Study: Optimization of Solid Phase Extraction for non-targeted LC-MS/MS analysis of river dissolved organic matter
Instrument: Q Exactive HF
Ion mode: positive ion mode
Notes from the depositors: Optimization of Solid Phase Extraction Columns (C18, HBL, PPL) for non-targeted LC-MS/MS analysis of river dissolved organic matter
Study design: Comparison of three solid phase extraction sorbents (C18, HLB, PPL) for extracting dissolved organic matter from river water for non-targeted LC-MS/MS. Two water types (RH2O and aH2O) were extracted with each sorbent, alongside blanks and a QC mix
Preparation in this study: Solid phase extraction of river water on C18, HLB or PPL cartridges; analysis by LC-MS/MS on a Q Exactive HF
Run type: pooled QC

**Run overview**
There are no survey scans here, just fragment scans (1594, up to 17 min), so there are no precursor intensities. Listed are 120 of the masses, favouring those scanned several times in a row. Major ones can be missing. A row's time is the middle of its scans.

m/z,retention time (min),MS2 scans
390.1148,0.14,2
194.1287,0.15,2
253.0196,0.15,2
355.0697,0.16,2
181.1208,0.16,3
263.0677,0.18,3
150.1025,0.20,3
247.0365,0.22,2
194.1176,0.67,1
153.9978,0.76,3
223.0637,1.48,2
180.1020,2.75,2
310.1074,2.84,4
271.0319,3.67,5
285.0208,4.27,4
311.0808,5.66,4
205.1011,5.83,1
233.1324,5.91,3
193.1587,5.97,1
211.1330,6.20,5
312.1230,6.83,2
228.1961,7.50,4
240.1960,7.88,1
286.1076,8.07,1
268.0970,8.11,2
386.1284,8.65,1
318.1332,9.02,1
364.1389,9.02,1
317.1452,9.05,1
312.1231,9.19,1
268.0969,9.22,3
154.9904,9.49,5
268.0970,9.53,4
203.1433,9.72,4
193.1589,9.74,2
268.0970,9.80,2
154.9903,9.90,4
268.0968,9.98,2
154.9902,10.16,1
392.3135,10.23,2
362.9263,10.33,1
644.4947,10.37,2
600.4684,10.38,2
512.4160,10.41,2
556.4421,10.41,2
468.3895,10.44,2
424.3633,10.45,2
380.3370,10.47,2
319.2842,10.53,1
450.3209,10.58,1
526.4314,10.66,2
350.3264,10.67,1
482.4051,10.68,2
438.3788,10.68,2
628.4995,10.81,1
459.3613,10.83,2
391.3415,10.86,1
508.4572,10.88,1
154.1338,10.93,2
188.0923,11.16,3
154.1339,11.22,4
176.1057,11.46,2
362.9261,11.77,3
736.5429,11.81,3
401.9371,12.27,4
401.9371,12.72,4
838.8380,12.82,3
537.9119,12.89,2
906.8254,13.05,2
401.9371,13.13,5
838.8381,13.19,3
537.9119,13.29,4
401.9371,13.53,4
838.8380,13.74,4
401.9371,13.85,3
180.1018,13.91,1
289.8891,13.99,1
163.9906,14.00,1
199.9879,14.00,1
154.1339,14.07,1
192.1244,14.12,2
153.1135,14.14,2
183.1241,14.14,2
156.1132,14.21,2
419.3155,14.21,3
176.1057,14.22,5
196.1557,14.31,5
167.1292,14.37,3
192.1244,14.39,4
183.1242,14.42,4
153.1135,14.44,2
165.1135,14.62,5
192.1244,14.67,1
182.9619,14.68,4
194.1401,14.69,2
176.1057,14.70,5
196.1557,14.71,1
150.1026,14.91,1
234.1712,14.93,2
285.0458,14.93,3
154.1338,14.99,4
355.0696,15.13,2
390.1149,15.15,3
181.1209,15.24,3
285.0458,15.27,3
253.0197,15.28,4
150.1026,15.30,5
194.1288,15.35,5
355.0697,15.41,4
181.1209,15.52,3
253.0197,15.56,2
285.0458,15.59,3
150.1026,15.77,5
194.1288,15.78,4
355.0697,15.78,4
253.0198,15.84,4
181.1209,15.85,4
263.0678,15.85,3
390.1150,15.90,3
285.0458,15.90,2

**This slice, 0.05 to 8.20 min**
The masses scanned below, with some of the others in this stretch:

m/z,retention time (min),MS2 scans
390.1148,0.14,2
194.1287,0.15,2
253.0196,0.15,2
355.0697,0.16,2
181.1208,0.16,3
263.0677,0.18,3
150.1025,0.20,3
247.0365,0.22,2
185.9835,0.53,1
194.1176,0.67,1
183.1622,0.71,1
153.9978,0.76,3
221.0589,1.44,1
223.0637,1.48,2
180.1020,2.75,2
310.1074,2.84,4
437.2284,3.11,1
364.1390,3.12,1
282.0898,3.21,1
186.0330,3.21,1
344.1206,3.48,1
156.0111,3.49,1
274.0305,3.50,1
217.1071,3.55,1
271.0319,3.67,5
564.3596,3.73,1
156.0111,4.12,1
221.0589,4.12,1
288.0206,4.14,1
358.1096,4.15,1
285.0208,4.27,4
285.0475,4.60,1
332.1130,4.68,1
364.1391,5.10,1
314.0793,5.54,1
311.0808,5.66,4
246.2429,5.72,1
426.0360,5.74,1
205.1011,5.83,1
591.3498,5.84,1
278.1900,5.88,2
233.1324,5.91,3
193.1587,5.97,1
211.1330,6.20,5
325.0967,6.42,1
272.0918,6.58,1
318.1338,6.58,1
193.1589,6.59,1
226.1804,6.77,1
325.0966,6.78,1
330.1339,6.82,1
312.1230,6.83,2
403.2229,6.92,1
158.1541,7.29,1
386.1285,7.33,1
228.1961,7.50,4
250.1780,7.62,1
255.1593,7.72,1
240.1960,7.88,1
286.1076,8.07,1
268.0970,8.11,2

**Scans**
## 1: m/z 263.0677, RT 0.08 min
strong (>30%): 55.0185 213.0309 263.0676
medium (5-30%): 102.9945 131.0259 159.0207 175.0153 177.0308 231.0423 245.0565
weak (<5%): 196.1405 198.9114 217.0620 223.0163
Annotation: Formula only (level 4): C10H15O6P, [M+H]+.

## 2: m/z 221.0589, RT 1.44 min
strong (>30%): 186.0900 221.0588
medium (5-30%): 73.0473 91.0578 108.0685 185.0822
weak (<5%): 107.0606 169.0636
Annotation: Ion C10H10ClN4+, likely [M+H]+ of C10H9ClN4; structure open.
Chance of each structure for C10H9ClN4 [M+H]+: 4-N-(6-chloropyridazin-3-yl)benzene-1,4-diamine, Nc1ccc(Nc2ccc(Cl)nn2)cc1 (0.15); 4-N-(5-chloropyrimidin-2-yl)benzene-1,4-diamine, Nc1ccc(Nc2ncc(Cl)cn2)cc1 (0.04); Nc1ccc(Nc2nccc(Cl)n2)cc1 (in silico) (0.03); something else (0.78)

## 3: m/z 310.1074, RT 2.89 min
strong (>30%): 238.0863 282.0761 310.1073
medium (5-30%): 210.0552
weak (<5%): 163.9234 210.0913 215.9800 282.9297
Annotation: Tentative composition C18H16NO4+.

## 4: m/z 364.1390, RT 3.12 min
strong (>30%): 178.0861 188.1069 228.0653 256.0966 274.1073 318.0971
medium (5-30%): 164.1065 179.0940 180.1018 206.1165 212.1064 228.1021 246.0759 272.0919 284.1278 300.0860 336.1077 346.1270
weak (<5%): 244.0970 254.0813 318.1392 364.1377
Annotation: Composition C18H22NO7+; not identified further.

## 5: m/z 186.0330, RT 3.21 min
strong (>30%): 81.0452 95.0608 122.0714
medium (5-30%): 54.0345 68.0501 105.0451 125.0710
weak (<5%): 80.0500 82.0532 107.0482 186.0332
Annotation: Composition C6H8N3O2S+; not identified further.

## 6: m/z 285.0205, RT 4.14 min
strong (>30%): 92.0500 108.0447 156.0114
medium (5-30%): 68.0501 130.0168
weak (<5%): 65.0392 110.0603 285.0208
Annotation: Level 2: Sulfachloropyridazine | C10H9ClN4O2S | [M+H]+ | Nc1ccc(S(=O)(=O)Nc2ccc(Cl)nn2)cc1. (Benzenoids > Benzene and substituted derivatives)

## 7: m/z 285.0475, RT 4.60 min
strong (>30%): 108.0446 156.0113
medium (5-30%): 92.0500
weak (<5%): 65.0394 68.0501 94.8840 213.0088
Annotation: Sulfaethidole, C10H12N4O2S2, [M+H]+, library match (level 2). SMILES CCc1nnc(NS(=O)(=O)c2ccc(N)cc2)s1 No standard was run, so an isomer is possible. Compound class: Benzenoids / Benzene and substituted derivatives.

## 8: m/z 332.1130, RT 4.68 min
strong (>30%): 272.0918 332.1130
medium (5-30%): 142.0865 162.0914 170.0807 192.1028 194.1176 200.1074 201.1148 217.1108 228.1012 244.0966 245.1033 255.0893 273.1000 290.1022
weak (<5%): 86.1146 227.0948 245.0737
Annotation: Tentative composition C17H18NO6+.

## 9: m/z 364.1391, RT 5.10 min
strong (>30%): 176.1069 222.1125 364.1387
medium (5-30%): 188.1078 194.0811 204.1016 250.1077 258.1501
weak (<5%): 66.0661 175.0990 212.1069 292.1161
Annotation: Composition C18H22NO7+; not identified further.

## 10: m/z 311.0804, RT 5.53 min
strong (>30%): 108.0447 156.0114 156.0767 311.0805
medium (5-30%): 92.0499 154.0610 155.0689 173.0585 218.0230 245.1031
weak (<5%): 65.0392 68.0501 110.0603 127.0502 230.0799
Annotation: [M+H]+, C12H14N4O4S, COc1cc(NS(=O)(=O)c2ccc(N)cc2)nc(OC)n1, Sulfadimethoxine [level 2] The spectrum does not separate it from Sulfadoxine (COc1ncnc(NS(=O)(=O)c2ccc(N)cc2)c1OC). Belongs to Benzenoids > Benzene and substituted derivatives.

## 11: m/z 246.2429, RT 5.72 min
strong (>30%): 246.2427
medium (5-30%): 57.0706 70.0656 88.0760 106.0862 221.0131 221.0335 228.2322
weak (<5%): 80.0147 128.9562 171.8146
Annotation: Composition C14H32NO2+; not identified further.

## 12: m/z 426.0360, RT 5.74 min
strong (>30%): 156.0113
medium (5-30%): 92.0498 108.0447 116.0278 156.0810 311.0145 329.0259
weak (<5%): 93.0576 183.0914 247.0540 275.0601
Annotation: Ion C15H16N5O4S3+, likely [M+H]+ of C15H15N5O4S3; structure open. Likely class: Benzene and substituted derivatives.
Chance of each structure for C15H15N5O4S3 [M+H]+: Cc1nnc(NS(=O)(=O)c2ccc(NS(=O)(=O)c3ccc(N)cc3)cc2)s1 (in silico) (0.22); something else (0.78)

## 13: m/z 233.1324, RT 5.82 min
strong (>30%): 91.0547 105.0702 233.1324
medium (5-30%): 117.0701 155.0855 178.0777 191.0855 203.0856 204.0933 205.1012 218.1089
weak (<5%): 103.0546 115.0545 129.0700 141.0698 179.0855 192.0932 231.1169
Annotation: Composition C18H17+; not identified further.

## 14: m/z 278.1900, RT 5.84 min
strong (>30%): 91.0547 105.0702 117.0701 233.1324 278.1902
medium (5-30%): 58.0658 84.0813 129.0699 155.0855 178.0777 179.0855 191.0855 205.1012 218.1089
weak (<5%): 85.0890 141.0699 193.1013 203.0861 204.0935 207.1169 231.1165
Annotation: Level 2: Amitriptyline | C20H23N | [M+H]+ | CN(C)CCC=C1c2ccccc2CCc2ccccc21. Compound class: Benzenoids / Dibenzocycloheptenes.

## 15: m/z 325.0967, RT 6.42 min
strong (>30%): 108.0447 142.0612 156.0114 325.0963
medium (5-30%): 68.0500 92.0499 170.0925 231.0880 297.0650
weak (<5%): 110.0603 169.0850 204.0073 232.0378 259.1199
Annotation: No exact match. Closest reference: sulfacytine, CCn1ccc(NS(=O)(=O)c2ccc(N)cc2)nc1=O ([M+H]+ 295.0859), shifted by +30.0106 (+CH2O). 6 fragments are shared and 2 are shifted. So [M+H]+ of C13H16N4O4S. The formula is firmer than the structure.

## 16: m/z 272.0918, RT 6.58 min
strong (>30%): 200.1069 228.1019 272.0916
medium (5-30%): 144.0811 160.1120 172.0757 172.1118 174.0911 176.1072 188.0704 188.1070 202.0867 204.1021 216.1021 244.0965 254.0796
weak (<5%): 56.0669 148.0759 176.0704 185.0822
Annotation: Composition C15H14NO4+; not identified further.

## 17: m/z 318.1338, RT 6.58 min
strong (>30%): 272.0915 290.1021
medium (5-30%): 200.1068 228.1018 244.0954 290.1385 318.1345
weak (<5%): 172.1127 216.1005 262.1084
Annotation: Ion C17H20NO5+, likely [M+H]+ of C17H19NO5; structure open.

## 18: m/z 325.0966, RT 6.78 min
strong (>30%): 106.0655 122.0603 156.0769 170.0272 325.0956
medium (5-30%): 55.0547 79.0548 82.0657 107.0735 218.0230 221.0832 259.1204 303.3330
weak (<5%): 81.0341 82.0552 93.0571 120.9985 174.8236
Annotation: Ion C13H17N4O4S+, likely [M+H]+ of C13H16N4O4S; structure open. Likely class: Benzene and substituted derivatives.
Chance of each structure for C13H16N4O4S [M+H]+: CNc1ccc(S(=O)(=O)Nc2cc(OC)nc(OC)n2)cc1 (in silico) (0.15); something else (0.85)

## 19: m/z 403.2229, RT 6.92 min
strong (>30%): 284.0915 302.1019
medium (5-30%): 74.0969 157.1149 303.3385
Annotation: Tentative composition C22H31N2O5+. Some main peaks are unassigned, so the spectrum may be mixed.

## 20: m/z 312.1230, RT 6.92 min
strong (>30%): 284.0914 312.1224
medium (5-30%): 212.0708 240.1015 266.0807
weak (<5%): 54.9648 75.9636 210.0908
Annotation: Composition C18H18NO4+; not identified further.

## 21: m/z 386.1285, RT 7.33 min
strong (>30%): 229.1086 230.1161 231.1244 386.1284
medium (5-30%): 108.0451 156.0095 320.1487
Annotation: Ion C18H20N5O3S+, likely [M+H]+ of C18H19N5O3S; structure open. Likely class: Benzene and substituted derivatives.
Chance of each structure for C18H19N5O3S [M+H]+: Nc1ccc(S(=O)(=O)Nc2nc3ccccc3nc2N2CCOCC2)cc1 (0.11); something else (0.89)

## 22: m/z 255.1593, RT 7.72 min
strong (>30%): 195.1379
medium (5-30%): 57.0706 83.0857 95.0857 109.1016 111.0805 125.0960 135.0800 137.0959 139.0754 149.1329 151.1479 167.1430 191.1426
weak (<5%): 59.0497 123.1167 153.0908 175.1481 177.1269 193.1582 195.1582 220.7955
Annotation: Ion C14H23O4+, likely [M+H]+ of C14H22O4; structure open.

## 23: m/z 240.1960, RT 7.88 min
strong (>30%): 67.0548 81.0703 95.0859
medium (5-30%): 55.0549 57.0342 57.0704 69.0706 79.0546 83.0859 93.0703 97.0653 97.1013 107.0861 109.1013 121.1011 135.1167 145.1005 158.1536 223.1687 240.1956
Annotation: Composition C14H26NO2+; not identified further.

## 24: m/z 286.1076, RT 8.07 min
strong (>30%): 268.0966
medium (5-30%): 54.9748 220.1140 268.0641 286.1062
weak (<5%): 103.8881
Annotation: Precursor loses H2O to 268.0966. Ion C16H16NO4+, likely [M+H]+ of C16H15NO4; structure open.
Chance of each structure for C16H15NO4 [M+H]+: Coumarin 343, O=C(O)c1cc2cc3c4c(c2oc1=O)CCCN4CCC3 (0.47); something else (0.53)

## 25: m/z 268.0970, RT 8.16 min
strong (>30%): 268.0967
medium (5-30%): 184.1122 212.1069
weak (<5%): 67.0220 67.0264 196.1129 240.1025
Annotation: Composition C16H14NO3+; not identified further. Likely class: Coumarins and derivatives.

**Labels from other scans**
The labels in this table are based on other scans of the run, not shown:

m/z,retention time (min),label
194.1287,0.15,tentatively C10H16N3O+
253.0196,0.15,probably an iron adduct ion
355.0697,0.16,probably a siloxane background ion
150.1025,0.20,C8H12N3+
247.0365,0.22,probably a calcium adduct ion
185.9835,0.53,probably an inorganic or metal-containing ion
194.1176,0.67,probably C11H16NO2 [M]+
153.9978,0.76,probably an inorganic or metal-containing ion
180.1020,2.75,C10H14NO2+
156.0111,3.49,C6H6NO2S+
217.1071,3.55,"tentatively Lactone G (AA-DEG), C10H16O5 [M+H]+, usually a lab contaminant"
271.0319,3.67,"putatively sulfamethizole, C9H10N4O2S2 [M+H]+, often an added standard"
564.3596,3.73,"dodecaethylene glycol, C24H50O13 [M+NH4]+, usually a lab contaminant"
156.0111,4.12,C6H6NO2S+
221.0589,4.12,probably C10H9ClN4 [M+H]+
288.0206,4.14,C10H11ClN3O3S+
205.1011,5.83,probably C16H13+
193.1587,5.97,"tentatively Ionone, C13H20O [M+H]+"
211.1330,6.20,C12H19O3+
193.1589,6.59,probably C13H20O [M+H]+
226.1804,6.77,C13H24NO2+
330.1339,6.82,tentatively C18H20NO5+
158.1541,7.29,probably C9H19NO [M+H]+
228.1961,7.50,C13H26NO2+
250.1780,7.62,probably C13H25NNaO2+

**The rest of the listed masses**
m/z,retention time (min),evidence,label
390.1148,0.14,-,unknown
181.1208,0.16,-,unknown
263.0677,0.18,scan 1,probably C10H15O6P [M+H]+
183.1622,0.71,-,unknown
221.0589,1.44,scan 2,probably C10H9ClN4 [M+H]+
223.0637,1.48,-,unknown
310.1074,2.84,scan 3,tentatively C18H16NO4+
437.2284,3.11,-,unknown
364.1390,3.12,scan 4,C18H22NO7+
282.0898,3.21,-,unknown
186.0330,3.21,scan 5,C6H8N3O2S+
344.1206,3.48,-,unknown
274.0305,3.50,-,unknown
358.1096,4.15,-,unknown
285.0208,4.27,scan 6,"putatively Sulfachloropyridazine, C10H9ClN4O2S [M+H]+, often an added standard"
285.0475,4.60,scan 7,"putatively Sulfaethidole, C10H12N4O2S2 [M+H]+, often an added standard"
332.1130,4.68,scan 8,tentatively C17H18NO6+
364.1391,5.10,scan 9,C18H22NO7+
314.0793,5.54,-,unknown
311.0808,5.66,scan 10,"putatively Sulfadimethoxine or an isomer, C12H14N4O4S [M+H]+, often an added standard"
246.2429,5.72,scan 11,C14H32NO2+
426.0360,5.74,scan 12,probably C15H15N5O4S3 [M+H]+
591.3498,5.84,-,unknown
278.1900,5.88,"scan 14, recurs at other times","putatively Amitriptyline, C20H23N [M+H]+ (perhaps background, or a peak's tail)"
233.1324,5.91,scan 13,C18H17+
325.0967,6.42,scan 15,probably C13H16N4O4S [M+H]+
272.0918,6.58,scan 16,C15H14NO4+
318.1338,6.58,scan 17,probably C17H19NO5 [M+H]+
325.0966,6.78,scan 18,probably C13H16N4O4S [M+H]+
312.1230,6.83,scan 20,C18H18NO4+
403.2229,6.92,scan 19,tentatively C22H31N2O5+ (the spectrum may be mixed)
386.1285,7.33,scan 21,probably C18H19N5O3S [M+H]+
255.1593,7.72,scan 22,probably C14H22O4 [M+H]+
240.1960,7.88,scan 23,C14H26NO2+
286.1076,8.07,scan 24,probably C16H15NO4 [M+H]+
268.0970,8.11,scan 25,C16H14NO3+